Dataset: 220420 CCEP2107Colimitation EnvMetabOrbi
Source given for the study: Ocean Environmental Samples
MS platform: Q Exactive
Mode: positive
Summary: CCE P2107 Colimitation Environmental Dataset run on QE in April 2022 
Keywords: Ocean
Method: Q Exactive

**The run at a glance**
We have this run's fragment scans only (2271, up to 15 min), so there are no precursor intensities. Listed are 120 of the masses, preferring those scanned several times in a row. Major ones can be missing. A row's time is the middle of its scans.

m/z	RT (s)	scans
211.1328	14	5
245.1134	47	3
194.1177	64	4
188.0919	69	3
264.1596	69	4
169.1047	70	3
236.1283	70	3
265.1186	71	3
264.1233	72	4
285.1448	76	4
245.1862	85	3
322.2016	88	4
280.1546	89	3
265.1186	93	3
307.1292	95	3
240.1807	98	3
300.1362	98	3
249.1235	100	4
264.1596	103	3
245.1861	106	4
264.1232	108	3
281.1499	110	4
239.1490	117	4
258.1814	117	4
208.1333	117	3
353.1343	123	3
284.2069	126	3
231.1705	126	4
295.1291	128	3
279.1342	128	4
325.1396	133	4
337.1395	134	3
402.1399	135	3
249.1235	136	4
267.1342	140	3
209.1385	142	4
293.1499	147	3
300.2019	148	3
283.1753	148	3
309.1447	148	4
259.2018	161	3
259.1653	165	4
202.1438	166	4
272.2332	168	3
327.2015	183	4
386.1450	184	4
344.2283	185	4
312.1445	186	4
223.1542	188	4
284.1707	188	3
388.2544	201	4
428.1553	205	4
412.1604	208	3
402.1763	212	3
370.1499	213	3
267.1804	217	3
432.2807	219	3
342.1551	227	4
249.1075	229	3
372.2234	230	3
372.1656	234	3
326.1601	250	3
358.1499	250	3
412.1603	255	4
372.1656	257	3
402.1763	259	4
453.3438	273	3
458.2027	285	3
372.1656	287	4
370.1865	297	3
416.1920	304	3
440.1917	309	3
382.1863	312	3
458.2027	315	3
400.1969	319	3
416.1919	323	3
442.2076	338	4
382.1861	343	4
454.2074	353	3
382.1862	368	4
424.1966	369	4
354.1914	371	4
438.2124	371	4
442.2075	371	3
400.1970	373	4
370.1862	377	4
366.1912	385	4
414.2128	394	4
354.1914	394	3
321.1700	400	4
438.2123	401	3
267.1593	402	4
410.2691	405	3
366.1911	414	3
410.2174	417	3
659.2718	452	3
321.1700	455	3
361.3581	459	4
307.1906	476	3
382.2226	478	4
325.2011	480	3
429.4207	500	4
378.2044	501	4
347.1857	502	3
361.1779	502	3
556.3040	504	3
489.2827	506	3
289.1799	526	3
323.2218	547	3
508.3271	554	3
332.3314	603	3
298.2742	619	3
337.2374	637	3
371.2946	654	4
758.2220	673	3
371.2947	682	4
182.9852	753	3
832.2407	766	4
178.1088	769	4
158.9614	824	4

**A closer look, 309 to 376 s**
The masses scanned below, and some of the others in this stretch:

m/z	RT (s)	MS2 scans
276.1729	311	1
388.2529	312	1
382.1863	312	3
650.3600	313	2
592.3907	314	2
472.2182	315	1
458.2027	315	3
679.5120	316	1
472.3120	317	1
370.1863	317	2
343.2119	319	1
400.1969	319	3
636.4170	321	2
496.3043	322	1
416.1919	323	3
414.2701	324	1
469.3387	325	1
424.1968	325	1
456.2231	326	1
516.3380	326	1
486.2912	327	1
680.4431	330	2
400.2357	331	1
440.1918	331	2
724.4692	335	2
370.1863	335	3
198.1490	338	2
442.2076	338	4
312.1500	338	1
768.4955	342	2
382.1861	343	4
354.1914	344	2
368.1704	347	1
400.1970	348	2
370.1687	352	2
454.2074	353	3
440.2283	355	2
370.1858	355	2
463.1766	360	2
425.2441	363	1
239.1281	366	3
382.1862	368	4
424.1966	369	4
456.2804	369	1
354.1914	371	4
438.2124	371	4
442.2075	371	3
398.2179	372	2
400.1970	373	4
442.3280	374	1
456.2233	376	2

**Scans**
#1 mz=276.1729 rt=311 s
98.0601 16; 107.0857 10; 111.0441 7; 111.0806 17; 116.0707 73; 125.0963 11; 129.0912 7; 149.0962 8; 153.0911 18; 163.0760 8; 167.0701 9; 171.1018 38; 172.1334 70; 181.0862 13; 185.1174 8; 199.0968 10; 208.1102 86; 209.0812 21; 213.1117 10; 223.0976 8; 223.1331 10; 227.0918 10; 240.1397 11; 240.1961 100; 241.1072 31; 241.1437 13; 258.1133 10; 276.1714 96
Precursor loses HCl to 240.1961, C5H8 to 208.1102. Small ions: 172.1334 C9H18NO2+, 129.0912 C7H13O2+, 125.0963 C8H13O+, 116.0707 C5H10NO2+, 111.0806 C7H11O+, 107.0857 C8H11+, 98.0601 C5H8NO+. No confident formula. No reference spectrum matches.

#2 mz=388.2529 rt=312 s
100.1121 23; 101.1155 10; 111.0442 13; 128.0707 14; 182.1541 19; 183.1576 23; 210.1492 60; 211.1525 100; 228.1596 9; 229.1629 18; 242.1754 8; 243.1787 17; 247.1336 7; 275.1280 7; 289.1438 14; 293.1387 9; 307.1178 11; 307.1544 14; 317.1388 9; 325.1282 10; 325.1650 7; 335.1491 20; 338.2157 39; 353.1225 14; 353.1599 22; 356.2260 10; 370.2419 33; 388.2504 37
Precursor loses H2O to 370.2419. Small ions: 128.0707 C6H10NO2+, 111.0442 C6H7O2+, 100.1121 C6H14N+. No confident formula. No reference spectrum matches.

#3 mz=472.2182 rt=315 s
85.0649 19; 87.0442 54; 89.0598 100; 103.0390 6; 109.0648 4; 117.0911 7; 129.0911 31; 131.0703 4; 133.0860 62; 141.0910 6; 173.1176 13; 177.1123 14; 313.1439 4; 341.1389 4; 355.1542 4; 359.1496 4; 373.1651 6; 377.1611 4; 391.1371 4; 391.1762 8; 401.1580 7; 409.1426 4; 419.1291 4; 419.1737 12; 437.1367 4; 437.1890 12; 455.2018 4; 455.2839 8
Likely formula C22H30O10 ([M+NH4]+, ion C22H34NO10+).
Peak assignments:
- 85.0649 C5H9O+
- 87.0442 C4H7O2+
- 89.0598 C4H9O2+
- 103.0390 C4H7O3+
- 109.0648 C7H9O+
- 117.0911 C6H13O2+
- 129.0911 C7H13O2+
- 131.0703 C6H11O3+
- 133.0860 C6H13O3+
- 141.0910 C8H13O2+
- 173.1176 C9H17O3+
- 177.1123 C8H17O4+
- 313.1439 C19H21O4+
- 359.1496 C20H23O6+
- 373.1651 C21H25O6+
- 391.1762 C21H27O7+

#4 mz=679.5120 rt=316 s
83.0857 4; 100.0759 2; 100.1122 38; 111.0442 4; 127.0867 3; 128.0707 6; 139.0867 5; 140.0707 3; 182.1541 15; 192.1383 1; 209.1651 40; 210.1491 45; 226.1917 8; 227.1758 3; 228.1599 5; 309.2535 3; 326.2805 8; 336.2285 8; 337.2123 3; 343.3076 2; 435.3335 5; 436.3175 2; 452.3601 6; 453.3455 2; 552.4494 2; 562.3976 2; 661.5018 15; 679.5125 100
Tentatively O=C1CCCCC(=O)NCCCCCCNC(=O)CCCCC(=O)NCCCCCCNC(=O)CCCCC(=O)NCCCCCCN1 or a related isomer (C36H66N6O6, [M+H]+). Class: Lactams.
Peak assignments:
- 83.0857 C6H11+
- 100.1122 C6H14N+
- 111.0442 C6H7O2+
- 127.0867 C6H11N2O+
- 128.0707 C6H10NO2+
- 139.0867 C7H11N2O+
- 140.0707 C7H10NO2+
- 182.1541 C11H20NO+
- 209.1651 C12H21N2O+
- 210.1491 C12H20NO2+
- 226.1917 C12H24N3O+
- 227.1758 C12H23N2O2+
- 228.1599 C12H22NO3+
- 309.2535 C18H33N2O2+
- 326.2805 C18H36N3O2+
- 336.2285 C18H30N3O3+
- 337.2123 C18H29N2O4+
- 343.3076 C18H39N4O2+
- 435.3335 C24H43N4O3+
- 436.3175 C24H42N3O4+
- 452.3601 C24H46N5O3+
- 552.4494 C30H58N5O4+ (loss of C6H9NO2)
- 661.5018 C36H65N6O5+ (loss of H2O)
- 679.5125 precursor
Chance of each structure for C36H66N6O6 [M+H]+:
- O=C1CCCCC(=O)NCCCCCCNC(=O)CCCCC(=O)NCCCCCCNC(=O)CCCCC(=O)NCCCCCCN1 0.35
- none of these 0.65

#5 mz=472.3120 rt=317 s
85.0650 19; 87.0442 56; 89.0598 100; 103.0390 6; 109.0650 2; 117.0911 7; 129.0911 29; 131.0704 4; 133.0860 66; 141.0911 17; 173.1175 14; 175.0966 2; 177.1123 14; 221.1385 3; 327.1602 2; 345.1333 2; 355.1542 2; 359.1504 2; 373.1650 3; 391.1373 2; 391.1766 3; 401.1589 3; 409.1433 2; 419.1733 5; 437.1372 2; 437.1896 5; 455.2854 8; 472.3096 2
[M+NH4]+ of C21H42O10; best candidate, uncertain: C=CCOCCOCCOCCOCCOCCOCCOCCOCCOCCO. Class: Organooxygen compounds.
Peak assignments:
- 85.0650 C5H9O+
- 87.0442 C4H7O2+
- 89.0598 C4H9O2+
- 103.0390 C4H7O3+
- 117.0911 C6H13O2+
- 129.0911 C7H13O2+
- 131.0704 C6H11O3+
- 133.0860 C6H13O3+
- 141.0911 C8H13O2+
- 173.1175 C9H17O3+
- 177.1123 C8H17O4+
- 455.2854 C21H43O10+ (loss of NH3)
- 472.3096 precursor
Chance of each structure for C21H42O10 [M+NH4]+:
- C=CCOCCOCCOCCOCCOCCOCCOCCOCCOCCO 0.60
- none of these 0.40

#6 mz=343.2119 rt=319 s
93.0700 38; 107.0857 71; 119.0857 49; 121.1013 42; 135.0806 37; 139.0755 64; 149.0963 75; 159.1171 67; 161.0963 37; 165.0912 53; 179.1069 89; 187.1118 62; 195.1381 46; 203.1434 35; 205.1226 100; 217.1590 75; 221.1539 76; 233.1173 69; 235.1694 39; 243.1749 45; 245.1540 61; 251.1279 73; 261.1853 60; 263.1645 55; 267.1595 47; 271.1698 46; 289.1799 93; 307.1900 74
Likely formula C18H30O6 ([M+H]+, ion C18H31O6+).
Peak assignments:
- 93.0700 C7H9+
- 107.0857 C8H11+
- 119.0857 C9H11+
- 121.1013 C9H13+
- 135.0806 C9H11O+
- 139.0755 C8H11O2+
- 149.0963 C10H13O+ (loss of C8H18O5)
- 159.1171 C12H15+
- 161.0963 C11H13O+
- 165.0912 C10H13O2+ (loss of C8H18O4)
- 179.1069 C11H15O2+ (loss of C7H16O4)
- 187.1118 C13H15O+
- 195.1381 C12H19O2+ (loss of C6H12O4)
- 217.1590 C15H21O+
- 221.1539 C14H21O2+ (loss of C4H10O4)
- 235.1694 C15H23O2+ (loss of C3H8O4)
- 243.1749 C17H23O+
- 245.1540 C16H21O2+
- 261.1853 C17H25O2+
- 263.1645 C16H23O3+
- 267.1595 C15H23O4+ (loss of C3H8O2)
- 271.1698 C18H23O2+
- 289.1799 C18H25O3+ (loss of 3 H2O)
- 307.1900 C18H27O4+ (loss of 2 H2O)

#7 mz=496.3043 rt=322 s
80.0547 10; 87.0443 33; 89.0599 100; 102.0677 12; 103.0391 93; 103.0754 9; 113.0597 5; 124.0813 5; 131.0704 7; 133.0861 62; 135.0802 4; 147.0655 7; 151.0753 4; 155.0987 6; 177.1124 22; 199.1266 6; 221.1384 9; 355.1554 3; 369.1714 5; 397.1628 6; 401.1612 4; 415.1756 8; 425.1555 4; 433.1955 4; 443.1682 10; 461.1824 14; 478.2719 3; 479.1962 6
Small ions: 147.0655 C6H11O4+, 133.0861 C6H13O3+, 131.0704 C6H11O3+, 103.0754 C5H11O2+, 103.0391 C4H7O3+, 89.0599 C4H9O2+, 87.0443 C4H7O2+. Possible markers: 133.0861 (polyethylene glycol unit), 89.0599 (polyethylene glycol unit). Ranked ion formulas (unconfirmed): C23H47NO8P+, score 0.34. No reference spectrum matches.

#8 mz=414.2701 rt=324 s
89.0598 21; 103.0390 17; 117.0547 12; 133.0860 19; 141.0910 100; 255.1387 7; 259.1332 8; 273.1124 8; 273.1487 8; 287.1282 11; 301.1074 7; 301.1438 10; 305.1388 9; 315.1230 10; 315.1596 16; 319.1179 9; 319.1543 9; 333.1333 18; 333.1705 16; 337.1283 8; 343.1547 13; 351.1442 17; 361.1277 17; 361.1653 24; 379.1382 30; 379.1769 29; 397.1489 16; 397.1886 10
Composition C18H40NO9+; not identified further. A better scan would help confirm this. Much of the strong signal is not assigned to this ion.

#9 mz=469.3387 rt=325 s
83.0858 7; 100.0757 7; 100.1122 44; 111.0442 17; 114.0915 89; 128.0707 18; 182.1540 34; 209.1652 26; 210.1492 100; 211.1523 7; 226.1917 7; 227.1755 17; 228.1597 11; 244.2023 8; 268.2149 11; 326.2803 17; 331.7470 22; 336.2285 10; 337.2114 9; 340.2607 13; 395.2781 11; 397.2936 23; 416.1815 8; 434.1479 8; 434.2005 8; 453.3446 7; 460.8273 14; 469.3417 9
Likely formula C24H44N4O5 ([M+H]+, ion C24H45N4O5+).
Peak assignments:
- 83.0858 C6H11+
- 100.0757 C5H10NO+
- 100.1122 C6H14N+
- 111.0442 C6H7O2+
- 114.0915 C6H12NO+
- 128.0707 C6H10NO2+
- 182.1540 C11H20NO+
- 209.1652 C12H21N2O+
- 210.1492 C12H20NO2+
- 226.1917 C12H24N3O+
- 227.1755 C12H23N2O2+
- 228.1597 C12H22NO3+
- 244.2023 C12H26N3O2+
- 326.2803 C18H36N3O2+ (loss of C6H9NO3)
- 336.2285 C18H30N3O3+ (loss of C6H15NO2)
- 340.2607 C18H34N3O3+ (loss of C6H11NO2)
- 395.2781 C21H37N3O4+•
- 397.2936 C21H39N3O4+•
- 469.3417 precursor

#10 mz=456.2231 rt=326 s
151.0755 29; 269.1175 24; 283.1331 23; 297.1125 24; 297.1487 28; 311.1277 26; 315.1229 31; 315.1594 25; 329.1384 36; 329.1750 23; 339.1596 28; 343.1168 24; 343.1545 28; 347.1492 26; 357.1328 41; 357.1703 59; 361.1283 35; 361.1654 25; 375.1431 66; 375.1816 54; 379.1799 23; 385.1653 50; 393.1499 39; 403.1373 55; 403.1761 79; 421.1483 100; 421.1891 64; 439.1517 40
Likely formula C22H30O9 ([M+NH4]+, ion C22H34NO9+).
Peak assignments:
- 151.0755 C9H11O2+
- 297.1487 C19H21O3+
- 311.1277 C19H19O4+
- 315.1594 C19H23O4+
- 329.1384 C19H21O5+
- 329.1750 C20H25O4+
- 339.1596 C21H23O4+
- 343.1545 C20H23O5+
- 347.1492 C19H23O6+
- 357.1328 C20H21O6+
- 357.1703 C21H25O5+
- 361.1283 C19H21O7+
- 361.1654 C20H25O6+
- 375.1816 C21H27O6+
- 385.1653 C22H25O6+
- 403.1761 C22H27O7+ (loss of 2 H2O + NH3)

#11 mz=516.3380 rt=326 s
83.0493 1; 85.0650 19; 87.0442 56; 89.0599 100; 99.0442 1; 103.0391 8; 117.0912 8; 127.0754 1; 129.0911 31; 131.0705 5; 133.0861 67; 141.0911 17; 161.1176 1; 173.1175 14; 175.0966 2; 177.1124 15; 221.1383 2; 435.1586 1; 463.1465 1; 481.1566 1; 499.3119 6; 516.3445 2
Best ion formula, uncertain: C23H50NO11+.
Peak assignments:
- 85.0650 C5H9O+
- 87.0442 C4H7O2+
- 89.0599 C4H9O2+
- 103.0391 C4H7O3+
- 117.0912 C6H13O2+
- 129.0911 C7H13O2+
- 131.0705 C6H11O3+
- 133.0861 C6H13O3+
- 141.0911 C8H13O2+
- 173.1175 C9H17O3+
- 177.1124 C8H17O4+
- 499.3119 C23H47O11+ (loss of NH3)
- 516.3445 precursor
Chance of each structure for C23H46O11 [M+NH4]+:
- C=CCOCCOCCOCCOCCOCCOCCOCCOCCOCCOCCO 0.15
- C=C(C)OCCOCCOCCOCCOCCOCCOCCOCCOCCOCCO (in silico) 0.07
- none of these 0.78

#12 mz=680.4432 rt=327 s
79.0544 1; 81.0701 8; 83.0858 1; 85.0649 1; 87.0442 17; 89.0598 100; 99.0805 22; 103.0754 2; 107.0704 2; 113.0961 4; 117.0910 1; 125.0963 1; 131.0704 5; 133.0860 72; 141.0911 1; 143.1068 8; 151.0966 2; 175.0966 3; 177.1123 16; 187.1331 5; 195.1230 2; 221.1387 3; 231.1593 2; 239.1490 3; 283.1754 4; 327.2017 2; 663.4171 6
Tentatively OCCOCCOCCOCCOCCOCCOCCCCOCCOCCOCCOCCOCCOCCOCCO or a related isomer (C30H62O15, [M+NH4]+). Class: Organooxygen compounds.
Peak assignments:
- 81.0701 C6H9+
- 87.0442 C4H7O2+
- 89.0598 C4H9O2+
- 99.0805 C6H11O+
- 131.0704 C6H11O3+
- 133.0860 C6H13O3+
- 143.1068 C8H15O2+
- 177.1123 C8H17O4+
- 187.1331 C10H19O3+
- 663.4171 C30H63O15+ (loss of NH3)

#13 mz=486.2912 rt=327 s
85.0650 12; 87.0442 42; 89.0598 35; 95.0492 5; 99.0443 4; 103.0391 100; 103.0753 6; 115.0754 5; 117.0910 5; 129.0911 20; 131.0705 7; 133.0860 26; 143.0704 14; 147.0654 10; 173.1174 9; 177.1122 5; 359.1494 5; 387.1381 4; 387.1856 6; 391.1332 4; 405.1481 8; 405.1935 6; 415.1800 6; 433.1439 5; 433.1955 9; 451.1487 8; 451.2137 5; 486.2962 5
Best ion formula, uncertain: C21H44NO11+. The call may need more than this one scan.
Peak assignments:
- 85.0650 C5H9O+
- 87.0442 C4H7O2+
- 89.0598 C4H9O2+
- 95.0492 C6H7O+
- 99.0443 C5H7O2+
- 103.0391 C4H7O3+
- 103.0753 C5H11O2+
- 115.0754 C6H11O2+
- 117.0910 C6H13O2+
- 129.0911 C7H13O2+
- 131.0705 C6H11O3+
- 133.0860 C6H13O3+
- 143.0704 C7H11O3+
- 147.0654 C6H11O4+
- 173.1174 C9H17O3+
- 177.1122 C8H17O4+
- 387.1856 C15H31O11+ (loss of C6H13N)
- 486.2962 precursor

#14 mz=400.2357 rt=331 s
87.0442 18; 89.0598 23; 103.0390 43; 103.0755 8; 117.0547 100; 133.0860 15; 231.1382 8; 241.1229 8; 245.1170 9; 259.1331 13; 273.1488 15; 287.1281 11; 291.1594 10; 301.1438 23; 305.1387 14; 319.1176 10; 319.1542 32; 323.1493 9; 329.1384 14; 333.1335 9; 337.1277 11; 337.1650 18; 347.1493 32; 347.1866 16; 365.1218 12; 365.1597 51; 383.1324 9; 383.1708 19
Small ions: 133.0860 C6H13O3+, 117.0547 C5H9O3+, 103.0755 C5H11O2+, 103.0390 C4H7O3+, 89.0598 C4H9O2+, 87.0442 C4H7O2+. Possible markers: 133.0860 (polyethylene glycol unit), 89.0598 (polyethylene glycol unit). No confident formula. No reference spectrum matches.

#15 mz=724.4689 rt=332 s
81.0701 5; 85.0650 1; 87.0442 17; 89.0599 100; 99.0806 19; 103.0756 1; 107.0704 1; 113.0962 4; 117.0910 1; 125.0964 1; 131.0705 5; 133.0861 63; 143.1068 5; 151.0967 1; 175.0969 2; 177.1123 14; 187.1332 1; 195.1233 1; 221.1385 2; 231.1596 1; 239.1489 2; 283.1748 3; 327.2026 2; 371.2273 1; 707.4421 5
Best ion formula, uncertain: C32H70NO16+.
Peak assignments:
- 81.0701 C6H9+
- 87.0442 C4H7O2+
- 89.0599 C4H9O2+
- 99.0806 C6H11O+
- 113.0962 C7H13O+
- 131.0705 C6H11O3+
- 133.0861 C6H13O3+
- 143.1068 C8H15O2+
- 177.1123 C8H17O4+
- 707.4421 C32H67O16+ (loss of NH3)
Chance of each structure for C32H66O16 [M+NH4]+:
- OCCOCCOCCOCCOCCOCCOCCOCCCCOCCOCCOCCOCCOCCOCCOCCO (in silico) 0.11
- CCOCCOCCOCCOCCOCCOCCOCCOCCOCCOCCOCCOCCOCCOCCOCCO 0.04
- none of these 0.85

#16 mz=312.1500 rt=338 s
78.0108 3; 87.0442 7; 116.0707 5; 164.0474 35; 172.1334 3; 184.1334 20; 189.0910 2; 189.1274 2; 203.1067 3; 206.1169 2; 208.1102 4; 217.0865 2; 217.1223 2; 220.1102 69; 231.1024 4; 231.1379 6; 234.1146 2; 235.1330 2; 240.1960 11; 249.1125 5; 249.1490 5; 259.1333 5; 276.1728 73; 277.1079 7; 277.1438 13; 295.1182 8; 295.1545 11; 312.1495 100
Precursor loses HCl to 276.1728. Small ions: 87.0442 C4H7O2+. No confident formula. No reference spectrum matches.

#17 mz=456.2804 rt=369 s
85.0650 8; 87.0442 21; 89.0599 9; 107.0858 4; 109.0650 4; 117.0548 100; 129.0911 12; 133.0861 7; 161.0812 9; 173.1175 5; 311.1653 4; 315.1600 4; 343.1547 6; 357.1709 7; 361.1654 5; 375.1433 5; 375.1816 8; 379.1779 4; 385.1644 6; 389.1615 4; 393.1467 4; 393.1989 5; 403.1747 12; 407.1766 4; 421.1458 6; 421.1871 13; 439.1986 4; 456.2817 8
Tentatively C=CCOCCOCCOCCOCCOCCOCCOCCOCC(=O)OC or a related isomer (C20H38O10, [M+NH4]+).
Peak assignments:
- 85.0650 C5H9O+
- 87.0442 C4H7O2+
- 89.0599 C4H9O2+
- 109.0650 C7H9O+
- 117.0548 C5H9O3+
- 129.0911 C7H13O2+
- 133.0861 C6H13O3+
- 161.0812 C7H13O4+
- 173.1175 C9H17O3+
- 456.2817 precursor
Chance of each structure for C20H38O10 [M+NH4]+:
- C=CCOCCOCCOCCOCCOCCOCCOCCOCC(=O)OC 0.41
- none of these 0.59

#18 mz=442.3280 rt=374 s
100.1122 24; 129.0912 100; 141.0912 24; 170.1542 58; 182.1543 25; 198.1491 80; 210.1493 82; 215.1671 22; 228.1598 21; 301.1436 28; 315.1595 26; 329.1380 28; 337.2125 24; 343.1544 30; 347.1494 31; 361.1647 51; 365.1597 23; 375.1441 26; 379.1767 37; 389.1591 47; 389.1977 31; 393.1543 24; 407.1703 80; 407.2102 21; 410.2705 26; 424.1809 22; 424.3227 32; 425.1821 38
Likely formula C23H43N3O5 ([M+H]+, ion C23H44N3O5+). Much of the strong signal is not assigned to this ion.

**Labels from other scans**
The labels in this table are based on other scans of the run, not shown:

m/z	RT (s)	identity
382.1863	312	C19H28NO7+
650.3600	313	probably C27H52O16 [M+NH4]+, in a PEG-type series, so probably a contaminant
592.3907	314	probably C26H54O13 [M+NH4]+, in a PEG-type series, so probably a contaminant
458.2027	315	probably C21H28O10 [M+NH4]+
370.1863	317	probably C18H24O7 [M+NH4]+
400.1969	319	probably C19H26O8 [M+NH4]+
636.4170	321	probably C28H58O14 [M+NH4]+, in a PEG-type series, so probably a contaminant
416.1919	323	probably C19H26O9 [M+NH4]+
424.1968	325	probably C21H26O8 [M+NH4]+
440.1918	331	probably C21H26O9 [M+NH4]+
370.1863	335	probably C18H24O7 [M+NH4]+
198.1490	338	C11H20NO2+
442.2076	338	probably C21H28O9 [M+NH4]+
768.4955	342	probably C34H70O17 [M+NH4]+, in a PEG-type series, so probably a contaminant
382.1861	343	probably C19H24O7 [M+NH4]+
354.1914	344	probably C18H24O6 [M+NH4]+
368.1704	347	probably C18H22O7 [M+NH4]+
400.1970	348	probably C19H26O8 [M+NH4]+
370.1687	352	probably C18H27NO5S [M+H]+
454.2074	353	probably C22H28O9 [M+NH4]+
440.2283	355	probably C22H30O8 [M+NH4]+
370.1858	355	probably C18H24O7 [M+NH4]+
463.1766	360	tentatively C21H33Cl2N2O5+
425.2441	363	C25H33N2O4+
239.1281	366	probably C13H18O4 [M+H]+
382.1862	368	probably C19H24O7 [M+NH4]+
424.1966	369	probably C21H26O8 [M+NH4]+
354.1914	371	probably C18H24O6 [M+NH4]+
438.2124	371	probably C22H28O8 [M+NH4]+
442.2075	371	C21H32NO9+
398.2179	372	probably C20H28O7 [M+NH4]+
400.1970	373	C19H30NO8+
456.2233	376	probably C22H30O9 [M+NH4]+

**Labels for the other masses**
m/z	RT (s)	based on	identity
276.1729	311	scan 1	unassigned
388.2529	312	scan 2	unassigned
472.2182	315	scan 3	probably C22H30O10 [M+NH4]+
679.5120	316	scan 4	tentatively O=C1CCCCC(=O)NCCCCCCNC(=O)CCCCC(=O)NCCCCCCNC(=O)CCCCC(=O)NCCCCCCN1 or an isomer, C36H66N6O6 [M+H]+, usually a lab contaminant
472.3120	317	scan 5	tentatively C=CCOCCOCCOCCOCCOCCOCCOCCOCCOCCO, C21H42O10 [M+NH4]+, usually a lab contaminant
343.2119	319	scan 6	probably C18H30O6 [M+H]+
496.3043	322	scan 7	unassigned
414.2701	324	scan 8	probably C18H40NO9+ (the spectrum may be mixed)
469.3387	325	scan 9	probably C24H44N4O5 [M+H]+
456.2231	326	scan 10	probably C22H30O9 [M+NH4]+
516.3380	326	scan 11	tentatively C23H50NO11+, in a PEG-type series, so probably a contaminant
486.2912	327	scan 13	tentatively C21H44NO11+
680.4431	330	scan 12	tentatively OCCOCCOCCOCCOCCOCCOCCCCOCCOCCOCCOCCOCCOCCOCCO or an isomer, C30H62O15 [M+NH4]+, usually a lab contaminant
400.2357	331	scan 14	unassigned
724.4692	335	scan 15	tentatively C32H70NO16+, in a PEG-type series, so probably a contaminant
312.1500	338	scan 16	unassigned
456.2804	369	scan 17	tentatively C=CCOCCOCCOCCOCCOCCOCCOCCOCC(=O)OC or an isomer, C20H38O10 [M+NH4]+, usually a lab contaminant
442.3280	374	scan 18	probably C23H43N3O5 [M+H]+ (the spectrum may be mixed)